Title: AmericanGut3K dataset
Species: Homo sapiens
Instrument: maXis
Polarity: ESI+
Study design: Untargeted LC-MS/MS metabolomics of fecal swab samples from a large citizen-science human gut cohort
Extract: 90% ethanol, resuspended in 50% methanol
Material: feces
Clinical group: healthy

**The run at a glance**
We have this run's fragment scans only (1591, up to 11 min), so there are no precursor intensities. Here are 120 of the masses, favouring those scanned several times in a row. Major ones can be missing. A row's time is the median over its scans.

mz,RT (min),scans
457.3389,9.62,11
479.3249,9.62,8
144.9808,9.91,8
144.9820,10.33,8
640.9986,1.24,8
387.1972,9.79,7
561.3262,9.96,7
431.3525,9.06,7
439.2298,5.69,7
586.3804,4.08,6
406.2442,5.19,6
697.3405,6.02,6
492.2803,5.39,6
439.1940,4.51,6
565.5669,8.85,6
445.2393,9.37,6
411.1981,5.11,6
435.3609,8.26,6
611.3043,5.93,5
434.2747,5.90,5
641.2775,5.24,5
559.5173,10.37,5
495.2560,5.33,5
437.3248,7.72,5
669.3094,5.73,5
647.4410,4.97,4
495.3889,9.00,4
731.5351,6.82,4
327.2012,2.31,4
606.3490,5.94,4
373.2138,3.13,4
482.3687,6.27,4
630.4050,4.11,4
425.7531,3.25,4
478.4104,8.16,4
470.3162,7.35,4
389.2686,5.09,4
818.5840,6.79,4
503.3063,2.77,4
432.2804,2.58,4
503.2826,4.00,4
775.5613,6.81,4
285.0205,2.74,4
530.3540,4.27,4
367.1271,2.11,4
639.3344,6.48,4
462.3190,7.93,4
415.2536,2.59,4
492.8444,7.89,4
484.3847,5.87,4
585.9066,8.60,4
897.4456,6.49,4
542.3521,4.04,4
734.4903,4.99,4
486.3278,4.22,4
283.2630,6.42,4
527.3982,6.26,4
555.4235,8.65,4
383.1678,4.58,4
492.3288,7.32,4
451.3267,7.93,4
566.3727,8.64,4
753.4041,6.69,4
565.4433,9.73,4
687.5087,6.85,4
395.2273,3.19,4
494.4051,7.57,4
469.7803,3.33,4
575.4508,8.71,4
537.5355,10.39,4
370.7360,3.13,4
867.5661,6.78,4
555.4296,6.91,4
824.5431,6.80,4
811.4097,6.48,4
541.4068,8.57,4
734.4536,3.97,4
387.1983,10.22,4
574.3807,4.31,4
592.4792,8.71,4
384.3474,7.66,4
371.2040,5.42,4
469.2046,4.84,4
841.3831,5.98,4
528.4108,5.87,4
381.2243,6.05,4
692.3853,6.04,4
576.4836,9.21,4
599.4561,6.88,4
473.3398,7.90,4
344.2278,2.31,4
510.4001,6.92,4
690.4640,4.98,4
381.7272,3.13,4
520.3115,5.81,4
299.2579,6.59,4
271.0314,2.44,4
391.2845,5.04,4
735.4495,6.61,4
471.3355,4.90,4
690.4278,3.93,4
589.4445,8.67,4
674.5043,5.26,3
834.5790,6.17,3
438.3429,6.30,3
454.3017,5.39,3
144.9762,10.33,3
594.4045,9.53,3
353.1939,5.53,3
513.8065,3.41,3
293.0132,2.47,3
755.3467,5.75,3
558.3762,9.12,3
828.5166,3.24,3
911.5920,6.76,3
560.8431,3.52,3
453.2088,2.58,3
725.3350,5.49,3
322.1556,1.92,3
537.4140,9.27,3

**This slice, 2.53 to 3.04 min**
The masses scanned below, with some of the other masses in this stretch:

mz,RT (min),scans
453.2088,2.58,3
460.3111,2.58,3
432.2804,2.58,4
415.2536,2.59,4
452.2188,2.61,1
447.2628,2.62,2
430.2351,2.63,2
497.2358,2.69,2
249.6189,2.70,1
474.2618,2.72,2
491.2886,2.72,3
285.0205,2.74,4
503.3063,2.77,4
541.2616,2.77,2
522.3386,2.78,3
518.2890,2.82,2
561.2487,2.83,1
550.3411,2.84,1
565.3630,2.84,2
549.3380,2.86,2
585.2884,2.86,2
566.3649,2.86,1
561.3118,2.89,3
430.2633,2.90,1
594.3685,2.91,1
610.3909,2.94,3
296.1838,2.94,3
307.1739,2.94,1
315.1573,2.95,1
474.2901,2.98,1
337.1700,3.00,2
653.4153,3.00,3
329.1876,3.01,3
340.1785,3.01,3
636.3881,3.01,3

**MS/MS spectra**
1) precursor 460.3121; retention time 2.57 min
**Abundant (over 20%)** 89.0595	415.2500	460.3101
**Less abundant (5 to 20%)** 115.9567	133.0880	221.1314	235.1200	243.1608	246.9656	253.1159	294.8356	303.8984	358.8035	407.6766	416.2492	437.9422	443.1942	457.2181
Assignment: Tentative composition C20H46NO10+. A better scan would help confirm this.

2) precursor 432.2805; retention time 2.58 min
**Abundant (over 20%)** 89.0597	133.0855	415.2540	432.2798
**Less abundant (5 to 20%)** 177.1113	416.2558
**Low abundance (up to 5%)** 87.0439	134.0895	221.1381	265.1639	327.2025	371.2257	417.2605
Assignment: Likely Nonaethylene glycol, OCCOCCOCCOCCOCCOCCOCCOCCOCCO (C18H38O10, [M+NH4]+). Class: Organooxygen compounds.
Peaks: m/z 432.2798 C18H42NO10+ (precursor) | m/z 415.2540 C18H39O10+ loss of NH3 | m/z 371.2257 C16H35O9+ from *OCCOCCOCCOCCOCCOCCOCCOCCO | m/z 221.1381 C10H21O5+ from *CCOCCOCCOCCOCCO | m/z 177.1113 C8H17O4+ from *CCOCCOCCOCCO | m/z 133.0855 C6H13O3+ from *CCOCCOCCO | m/z 89.0597 C4H9O2+ from *CCOCCO
Chance of each structure for C18H38O10 [M+NH4]+: Nonaethylene glycol, OCCOCCOCCOCCOCCOCCOCCOCCOCCO 0.87 | something else 0.13

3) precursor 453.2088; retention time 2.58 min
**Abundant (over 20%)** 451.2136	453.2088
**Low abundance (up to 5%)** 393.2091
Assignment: Elutes with scan 2, and the two masses fit one molecule, C18H38O10, as [M+NH4]+ there and [M+K]+ here. That would make the ion C18H38KO10+.

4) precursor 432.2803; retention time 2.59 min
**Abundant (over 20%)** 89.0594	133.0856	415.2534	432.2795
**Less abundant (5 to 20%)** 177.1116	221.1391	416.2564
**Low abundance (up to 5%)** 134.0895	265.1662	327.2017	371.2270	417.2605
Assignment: Likely Nonaethylene glycol, OCCOCCOCCOCCOCCOCCOCCOCCOCCO (C18H38O10, [M+NH4]+).
Peaks: m/z 432.2795 C18H42NO10+ (precursor) | m/z 415.2534 C18H39O10+ loss of NH3 | m/z 221.1391 C10H21O5+ from *CCOCCOCCOCCOCCO | m/z 177.1116 C8H17O4+ from *CCOCCOCCOCCO | m/z 133.0856 C6H13O3+ from *CCOCCOCCO | m/z 89.0594 C4H9O2+ from *CCOCCO
Chance of each structure for C18H38O10 [M+NH4]+: Nonaethylene glycol, OCCOCCOCCOCCOCCOCCOCCOCCOCCO 0.87 | something else 0.13

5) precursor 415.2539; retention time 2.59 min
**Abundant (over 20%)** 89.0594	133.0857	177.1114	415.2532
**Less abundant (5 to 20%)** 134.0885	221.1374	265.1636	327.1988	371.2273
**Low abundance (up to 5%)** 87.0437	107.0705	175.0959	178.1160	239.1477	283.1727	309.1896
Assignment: Appears at about the same time as scan 2, and together they fit one molecule, C18H38O10, as [M+NH4]+ there and [M+H]+ here. C18H38O10, seen as [M+H]+. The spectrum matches Nonaethylene glycol, OCCOCCOCCOCCOCCOCCOCCOCCOCCO (MSI level 2).
Peaks: m/z 415.2532 C18H39O10+ (precursor) | m/z 371.2273 C16H35O9+ loss of C2H4O | m/z 327.1988 C14H31O8+ from *OCCOCCOCCOCCOCCOCCOCCO | m/z 309.1896 C14H29O7+ from *CCOCCOCCOCCOCCOCCOCCO | m/z 283.1727 C12H27O7+ from *OCCOCCOCCOCCOCCOCCO | m/z 265.1636 C12H25O6+ from *CCOCCOCCOCCOCCOCCO | m/z 239.1477 C10H23O6+ from *OCCOCCOCCOCCOCCO | m/z 221.1374 C10H21O5+ from *CCOCCOCCOCCOCCO | m/z 177.1114 C8H17O4+ from *CCOCCOCCOCCO | m/z 175.0959 C8H15O4+ | m/z 133.0857 C6H13O3+ from *CCOCCOCCO | m/z 107.0705 C4H11O3+ from *OCCOCCO | m/z 89.0594 C4H9O2+ from *CCOCCO | m/z 87.0437 C4H7O2+

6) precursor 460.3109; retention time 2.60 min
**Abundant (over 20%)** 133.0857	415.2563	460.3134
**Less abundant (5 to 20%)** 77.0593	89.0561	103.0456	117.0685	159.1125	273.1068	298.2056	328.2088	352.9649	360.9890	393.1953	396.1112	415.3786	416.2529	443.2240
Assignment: Tentative composition C20H46NO10+. A better scan would help confirm this.

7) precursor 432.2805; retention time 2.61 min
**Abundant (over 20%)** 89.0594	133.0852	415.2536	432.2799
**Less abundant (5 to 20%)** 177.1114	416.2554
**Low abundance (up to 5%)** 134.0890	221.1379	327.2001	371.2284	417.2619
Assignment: Likely Nonaethylene glycol, OCCOCCOCCOCCOCCOCCOCCOCCOCCO (C18H38O10, [M+NH4]+).
Peaks: m/z 432.2799 C18H42NO10+ (precursor) | m/z 415.2536 C18H39O10+ loss of NH3 | m/z 371.2284 C16H35O9+ from *OCCOCCOCCOCCOCCOCCOCCOCCO | m/z 177.1114 C8H17O4+ from *CCOCCOCCOCCO | m/z 133.0852 C6H13O3+ from *CCOCCOCCO | m/z 89.0594 C4H9O2+ from *CCOCCO
Chance of each structure for C18H38O10 [M+NH4]+: Nonaethylene glycol, OCCOCCOCCOCCOCCOCCOCCOCCOCCO 0.87 | something else 0.13

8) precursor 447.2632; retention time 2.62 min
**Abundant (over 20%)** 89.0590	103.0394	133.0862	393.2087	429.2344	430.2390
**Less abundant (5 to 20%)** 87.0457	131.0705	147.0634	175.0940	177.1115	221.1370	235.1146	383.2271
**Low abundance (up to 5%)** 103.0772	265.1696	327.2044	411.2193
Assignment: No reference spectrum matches. No confident formula. By mass alone: 133.0862 C6H13O3+, 131.0705 C6H11O3+, 103.0394 C4H7O3+, 89.0590 C4H9O2+. Commonly read as 133.0862 (polyethylene glycol unit), 89.0590 (polyethylene glycol unit), though other structures fit.

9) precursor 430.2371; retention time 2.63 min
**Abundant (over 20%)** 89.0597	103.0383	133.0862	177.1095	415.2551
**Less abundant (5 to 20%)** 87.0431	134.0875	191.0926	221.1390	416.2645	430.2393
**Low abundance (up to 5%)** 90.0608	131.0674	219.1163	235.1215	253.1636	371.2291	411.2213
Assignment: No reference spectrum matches. No confident formula. By mass alone: 133.0862 C6H13O3+, 103.0383 C4H7O3+, 89.0597 C4H9O2+, 87.0431 C4H7O2+. Commonly read as 133.0862 (polyethylene glycol unit), 89.0597 (polyethylene glycol unit), though other structures fit.

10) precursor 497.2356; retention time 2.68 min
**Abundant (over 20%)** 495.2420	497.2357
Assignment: Tentative composition C20H42KO11+. This ion alone may not settle the call. Some main peaks are unassigned, so the spectrum may be mixed.

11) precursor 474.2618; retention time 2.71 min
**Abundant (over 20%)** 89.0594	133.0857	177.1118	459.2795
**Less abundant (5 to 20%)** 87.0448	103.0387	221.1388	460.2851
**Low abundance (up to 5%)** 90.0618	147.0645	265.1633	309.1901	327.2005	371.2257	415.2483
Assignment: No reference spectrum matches. No confident formula. By mass alone: 103.0387 C4H7O3+, 89.0594 C4H9O2+, 87.0448 C4H7O2+. Commonly read as 89.0594 (polyethylene glycol unit), though other structures fit.

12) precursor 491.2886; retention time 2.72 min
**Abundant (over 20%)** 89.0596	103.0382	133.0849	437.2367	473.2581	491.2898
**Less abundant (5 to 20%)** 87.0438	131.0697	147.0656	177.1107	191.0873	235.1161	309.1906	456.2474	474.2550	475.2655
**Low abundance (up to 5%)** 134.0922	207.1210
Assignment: Tentative composition C28H44O5P+. This spectrum alone may not be enough to confirm it.

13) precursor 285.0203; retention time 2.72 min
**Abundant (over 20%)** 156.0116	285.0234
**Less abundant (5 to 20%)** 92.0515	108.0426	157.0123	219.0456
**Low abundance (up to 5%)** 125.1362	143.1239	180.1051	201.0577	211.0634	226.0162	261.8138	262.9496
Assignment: Likely Sulfachloropyridazine, Nc1ccc(S(=O)(=O)Nc2ccc(Cl)nn2)cc1 or a close isomer (C10H9ClN4O2S, [M+H]+). A better scan would help confirm this.
Peaks: m/z 285.0234 C10H10ClN4O2S+ (precursor) | m/z 156.0116 C6H6NO2S+ | m/z 108.0426 C4H4N4+•

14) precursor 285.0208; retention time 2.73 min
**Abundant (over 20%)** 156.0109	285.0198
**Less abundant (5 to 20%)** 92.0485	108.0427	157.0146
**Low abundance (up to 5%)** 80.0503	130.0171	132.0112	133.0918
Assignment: Likely Sulfachloropyridazine, Nc1ccc(S(=O)(=O)Nc2ccc(Cl)nn2)cc1 (C10H9ClN4O2S, [M+H]+).
Peaks: m/z 285.0198 C10H10ClN4O2S+ (precursor) | m/z 156.0109 C6H6NO2S+ from *S(=O)(=O)c1ccc(N)cc1 | m/z 92.0485 C6H6N+ from *c1ccc(N)cc1
Chance of each structure for C10H9ClN4O2S [M+H]+: Sulfachloropyridazine, Nc1ccc(S(=O)(=O)Nc2ccc(Cl)nn2)cc1 0.89 | Sulfaclozine, Nc1ccc(S(=O)(=O)Nc2cncc(Cl)n2)cc1 0.04 | something else 0.07

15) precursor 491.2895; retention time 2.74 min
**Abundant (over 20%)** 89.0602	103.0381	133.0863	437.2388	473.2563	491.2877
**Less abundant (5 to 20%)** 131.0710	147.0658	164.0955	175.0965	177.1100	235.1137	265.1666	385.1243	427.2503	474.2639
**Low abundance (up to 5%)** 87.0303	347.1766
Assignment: Tentative composition C28H44O5P+. This spectrum alone may not be enough to confirm it.

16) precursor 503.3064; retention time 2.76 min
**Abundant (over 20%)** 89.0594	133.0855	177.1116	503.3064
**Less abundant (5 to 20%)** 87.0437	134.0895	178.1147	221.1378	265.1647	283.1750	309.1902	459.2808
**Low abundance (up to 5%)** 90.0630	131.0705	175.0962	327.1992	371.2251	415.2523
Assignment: Level 2: undecaethylene glycol | C22H46O12 | [M+H]+ | OCCOCCOCCOCCOCCOCCOCCOCCOCCOCCOCCO.
Peaks: m/z 503.3064 C22H47O12+ (precursor) | m/z 459.2808 C20H43O11+ loss of C2H4O | m/z 327.1992 C14H31O8+ from *OCCOCCOCCOCCOCCOCCOCCO | m/z 283.1750 C12H27O7+ from *OCCOCCOCCOCCOCCOCCO | m/z 265.1647 C12H25O6+ from *CCOCCOCCOCCOCCOCCO | m/z 221.1378 C10H21O5+ from *CCOCCOCCOCCOCCO | m/z 177.1116 C8H17O4+ from *CCOCCOCCOCCO | m/z 175.0962 C8H15O4+ | m/z 133.0855 C6H13O3+ from *CCOCCOCCO | m/z 131.0705 C6H11O3+ | m/z 89.0594 C4H9O2+ from *CCOCCO | m/z 87.0437 C4H7O2+

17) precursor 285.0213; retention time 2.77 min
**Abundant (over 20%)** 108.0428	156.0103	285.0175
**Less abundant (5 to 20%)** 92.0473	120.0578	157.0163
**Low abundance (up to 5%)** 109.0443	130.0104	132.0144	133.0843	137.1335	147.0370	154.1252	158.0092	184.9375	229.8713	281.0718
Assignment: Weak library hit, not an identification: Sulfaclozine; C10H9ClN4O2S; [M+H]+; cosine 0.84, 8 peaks. No confident formula.

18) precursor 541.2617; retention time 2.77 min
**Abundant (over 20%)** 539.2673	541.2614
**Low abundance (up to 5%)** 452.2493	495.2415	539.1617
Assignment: Appears at about the same time as scan 16, and together they fit one molecule, C22H46O12, as [M+H]+ there and [M+K]+ here. So this ion is probably C22H46KO12+.

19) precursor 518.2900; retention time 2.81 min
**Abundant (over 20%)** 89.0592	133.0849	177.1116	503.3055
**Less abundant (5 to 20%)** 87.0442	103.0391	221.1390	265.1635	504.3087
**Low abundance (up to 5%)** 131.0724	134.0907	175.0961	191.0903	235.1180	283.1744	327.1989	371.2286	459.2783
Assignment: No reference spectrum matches. No confident formula. By mass alone: 103.0391 C4H7O3+, 89.0592 C4H9O2+, 87.0442 C4H7O2+. Commonly read as 89.0592 (polyethylene glycol unit), though other structures fit.

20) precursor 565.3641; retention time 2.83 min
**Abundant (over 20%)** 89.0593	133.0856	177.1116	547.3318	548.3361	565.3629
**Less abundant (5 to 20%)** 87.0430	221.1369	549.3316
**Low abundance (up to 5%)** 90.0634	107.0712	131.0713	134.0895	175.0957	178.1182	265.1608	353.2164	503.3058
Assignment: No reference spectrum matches. No confident formula. By mass alone: 89.0593 C4H9O2+, 87.0430 C4H7O2+. Commonly read as 89.0593 (polyethylene glycol unit), though other structures fit.

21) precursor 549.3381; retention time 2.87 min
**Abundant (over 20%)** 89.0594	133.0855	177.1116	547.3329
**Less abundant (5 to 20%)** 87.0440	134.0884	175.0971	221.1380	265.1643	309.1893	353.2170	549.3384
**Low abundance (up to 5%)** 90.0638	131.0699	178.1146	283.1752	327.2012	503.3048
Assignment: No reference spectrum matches. No confident formula. By mass alone: 89.0594 C4H9O2+, 87.0440 C4H7O2+. Commonly read as 89.0594 (polyethylene glycol unit), though other structures fit.

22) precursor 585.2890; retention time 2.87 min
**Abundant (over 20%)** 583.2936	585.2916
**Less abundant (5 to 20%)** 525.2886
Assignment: Tentative composition C24H50KO13+. A better scan would help confirm this. Some main peaks are unassigned, so the spectrum may be mixed.

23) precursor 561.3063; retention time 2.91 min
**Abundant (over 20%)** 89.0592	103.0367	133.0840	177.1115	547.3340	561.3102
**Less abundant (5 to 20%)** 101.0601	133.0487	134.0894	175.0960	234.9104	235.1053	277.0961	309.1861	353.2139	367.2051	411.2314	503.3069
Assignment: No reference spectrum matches. No confident formula. By mass alone: 101.0601 C5H9O2+, 89.0592 C4H9O2+. Commonly read as 89.0592 (polyethylene glycol unit), though other structures fit.

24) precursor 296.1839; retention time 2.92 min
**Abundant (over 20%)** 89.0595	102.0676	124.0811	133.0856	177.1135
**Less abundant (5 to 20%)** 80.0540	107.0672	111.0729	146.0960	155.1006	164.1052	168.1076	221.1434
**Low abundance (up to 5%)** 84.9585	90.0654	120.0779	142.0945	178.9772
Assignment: Tentative composition C16H26NO4+. A better scan would help confirm this.
Peaks: m/z 146.0960 C10H12N+

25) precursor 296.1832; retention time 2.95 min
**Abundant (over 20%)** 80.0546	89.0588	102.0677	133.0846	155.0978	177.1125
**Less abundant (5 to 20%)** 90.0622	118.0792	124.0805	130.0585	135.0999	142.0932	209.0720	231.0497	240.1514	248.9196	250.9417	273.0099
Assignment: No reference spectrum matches. No confident formula. By mass alone: 89.0588 C4H9O2+. Commonly read as 89.0588 (polyethylene glycol unit), though other structures fit.

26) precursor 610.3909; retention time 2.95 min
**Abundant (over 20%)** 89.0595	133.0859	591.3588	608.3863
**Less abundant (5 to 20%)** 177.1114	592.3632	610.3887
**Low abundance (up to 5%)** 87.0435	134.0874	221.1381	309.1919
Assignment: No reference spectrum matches. No confident formula. By mass alone: 133.0859 C6H13O3+, 89.0595 C4H9O2+. Commonly read as 133.0859 (polyethylene glycol unit), 89.0595 (polyethylene glycol unit), though other structures fit.

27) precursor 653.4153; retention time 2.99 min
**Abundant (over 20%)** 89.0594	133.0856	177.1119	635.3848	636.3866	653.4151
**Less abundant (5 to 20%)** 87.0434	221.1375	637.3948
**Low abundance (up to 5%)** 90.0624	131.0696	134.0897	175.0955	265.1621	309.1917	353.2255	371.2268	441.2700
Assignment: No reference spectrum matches. No confident formula. By mass alone: 89.0594 C4H9O2+, 87.0434 C4H7O2+. Commonly read as 89.0594 (polyethylene glycol unit), though other structures fit.

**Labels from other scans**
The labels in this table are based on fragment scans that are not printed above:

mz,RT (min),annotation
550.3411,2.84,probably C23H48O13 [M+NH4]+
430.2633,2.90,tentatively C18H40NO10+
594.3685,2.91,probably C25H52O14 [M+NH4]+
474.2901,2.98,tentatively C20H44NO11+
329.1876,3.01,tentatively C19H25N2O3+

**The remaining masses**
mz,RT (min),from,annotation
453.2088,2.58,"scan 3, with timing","probably [M+K]+ of the molecule that gives 415.2536 (putatively Nonaethylene glycol), usually a lab contaminant"
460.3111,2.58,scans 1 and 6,tentatively C20H46NO10+
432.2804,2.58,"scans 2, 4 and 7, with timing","probably [M+NH4]+ of the molecule that gives 415.2536 (putatively Nonaethylene glycol), usually a lab contaminant"
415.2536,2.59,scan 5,"putatively Nonaethylene glycol, C18H38O10 [M+H]+, usually a lab contaminant"
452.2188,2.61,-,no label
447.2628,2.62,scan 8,no label
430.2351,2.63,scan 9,no label
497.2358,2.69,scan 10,tentatively C20H42KO11+ (the spectrum may be mixed)
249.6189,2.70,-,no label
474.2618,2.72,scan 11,no label
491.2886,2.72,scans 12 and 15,tentatively C28H44O5P+
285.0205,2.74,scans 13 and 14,"likely Sulfachloropyridazine or an isomer, C10H9ClN4O2S [M+H]+, often an added standard"
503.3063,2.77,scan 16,"putatively undecaethylene glycol, C22H46O12 [M+H]+, usually a lab contaminant"
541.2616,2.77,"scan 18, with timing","probably [M+K]+ of the molecule that gives 503.3063 (putatively undecaethylene glycol), usually a lab contaminant"
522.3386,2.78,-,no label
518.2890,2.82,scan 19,no label
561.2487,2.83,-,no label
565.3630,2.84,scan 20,no label
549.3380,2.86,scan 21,no label
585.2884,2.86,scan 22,tentatively C24H50KO13+ (the spectrum may be mixed)
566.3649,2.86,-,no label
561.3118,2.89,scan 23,no label
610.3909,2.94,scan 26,no label
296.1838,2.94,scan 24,tentatively C16H26NO4+
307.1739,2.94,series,"probably an ethoxylated polymer, one of a series 44.026 Da apart in neutral mass"
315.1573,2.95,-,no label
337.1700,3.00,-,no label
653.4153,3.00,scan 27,no label
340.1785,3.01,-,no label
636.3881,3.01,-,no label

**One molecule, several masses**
- At 2.59 min, 3 masses probably come from one molecule, putatively Nonaethylene glycol (C18H38O10), usually a lab contaminant: 415.2536 [M+H]+, 432.2804 [M+NH4]+ and 453.2088 [M+K]+.
- At 2.77 min, 2 masses probably come from one molecule, putatively undecaethylene glycol (C22H46O12), usually a lab contaminant: 503.3063 [M+H]+ and 541.2616 [M+K]+.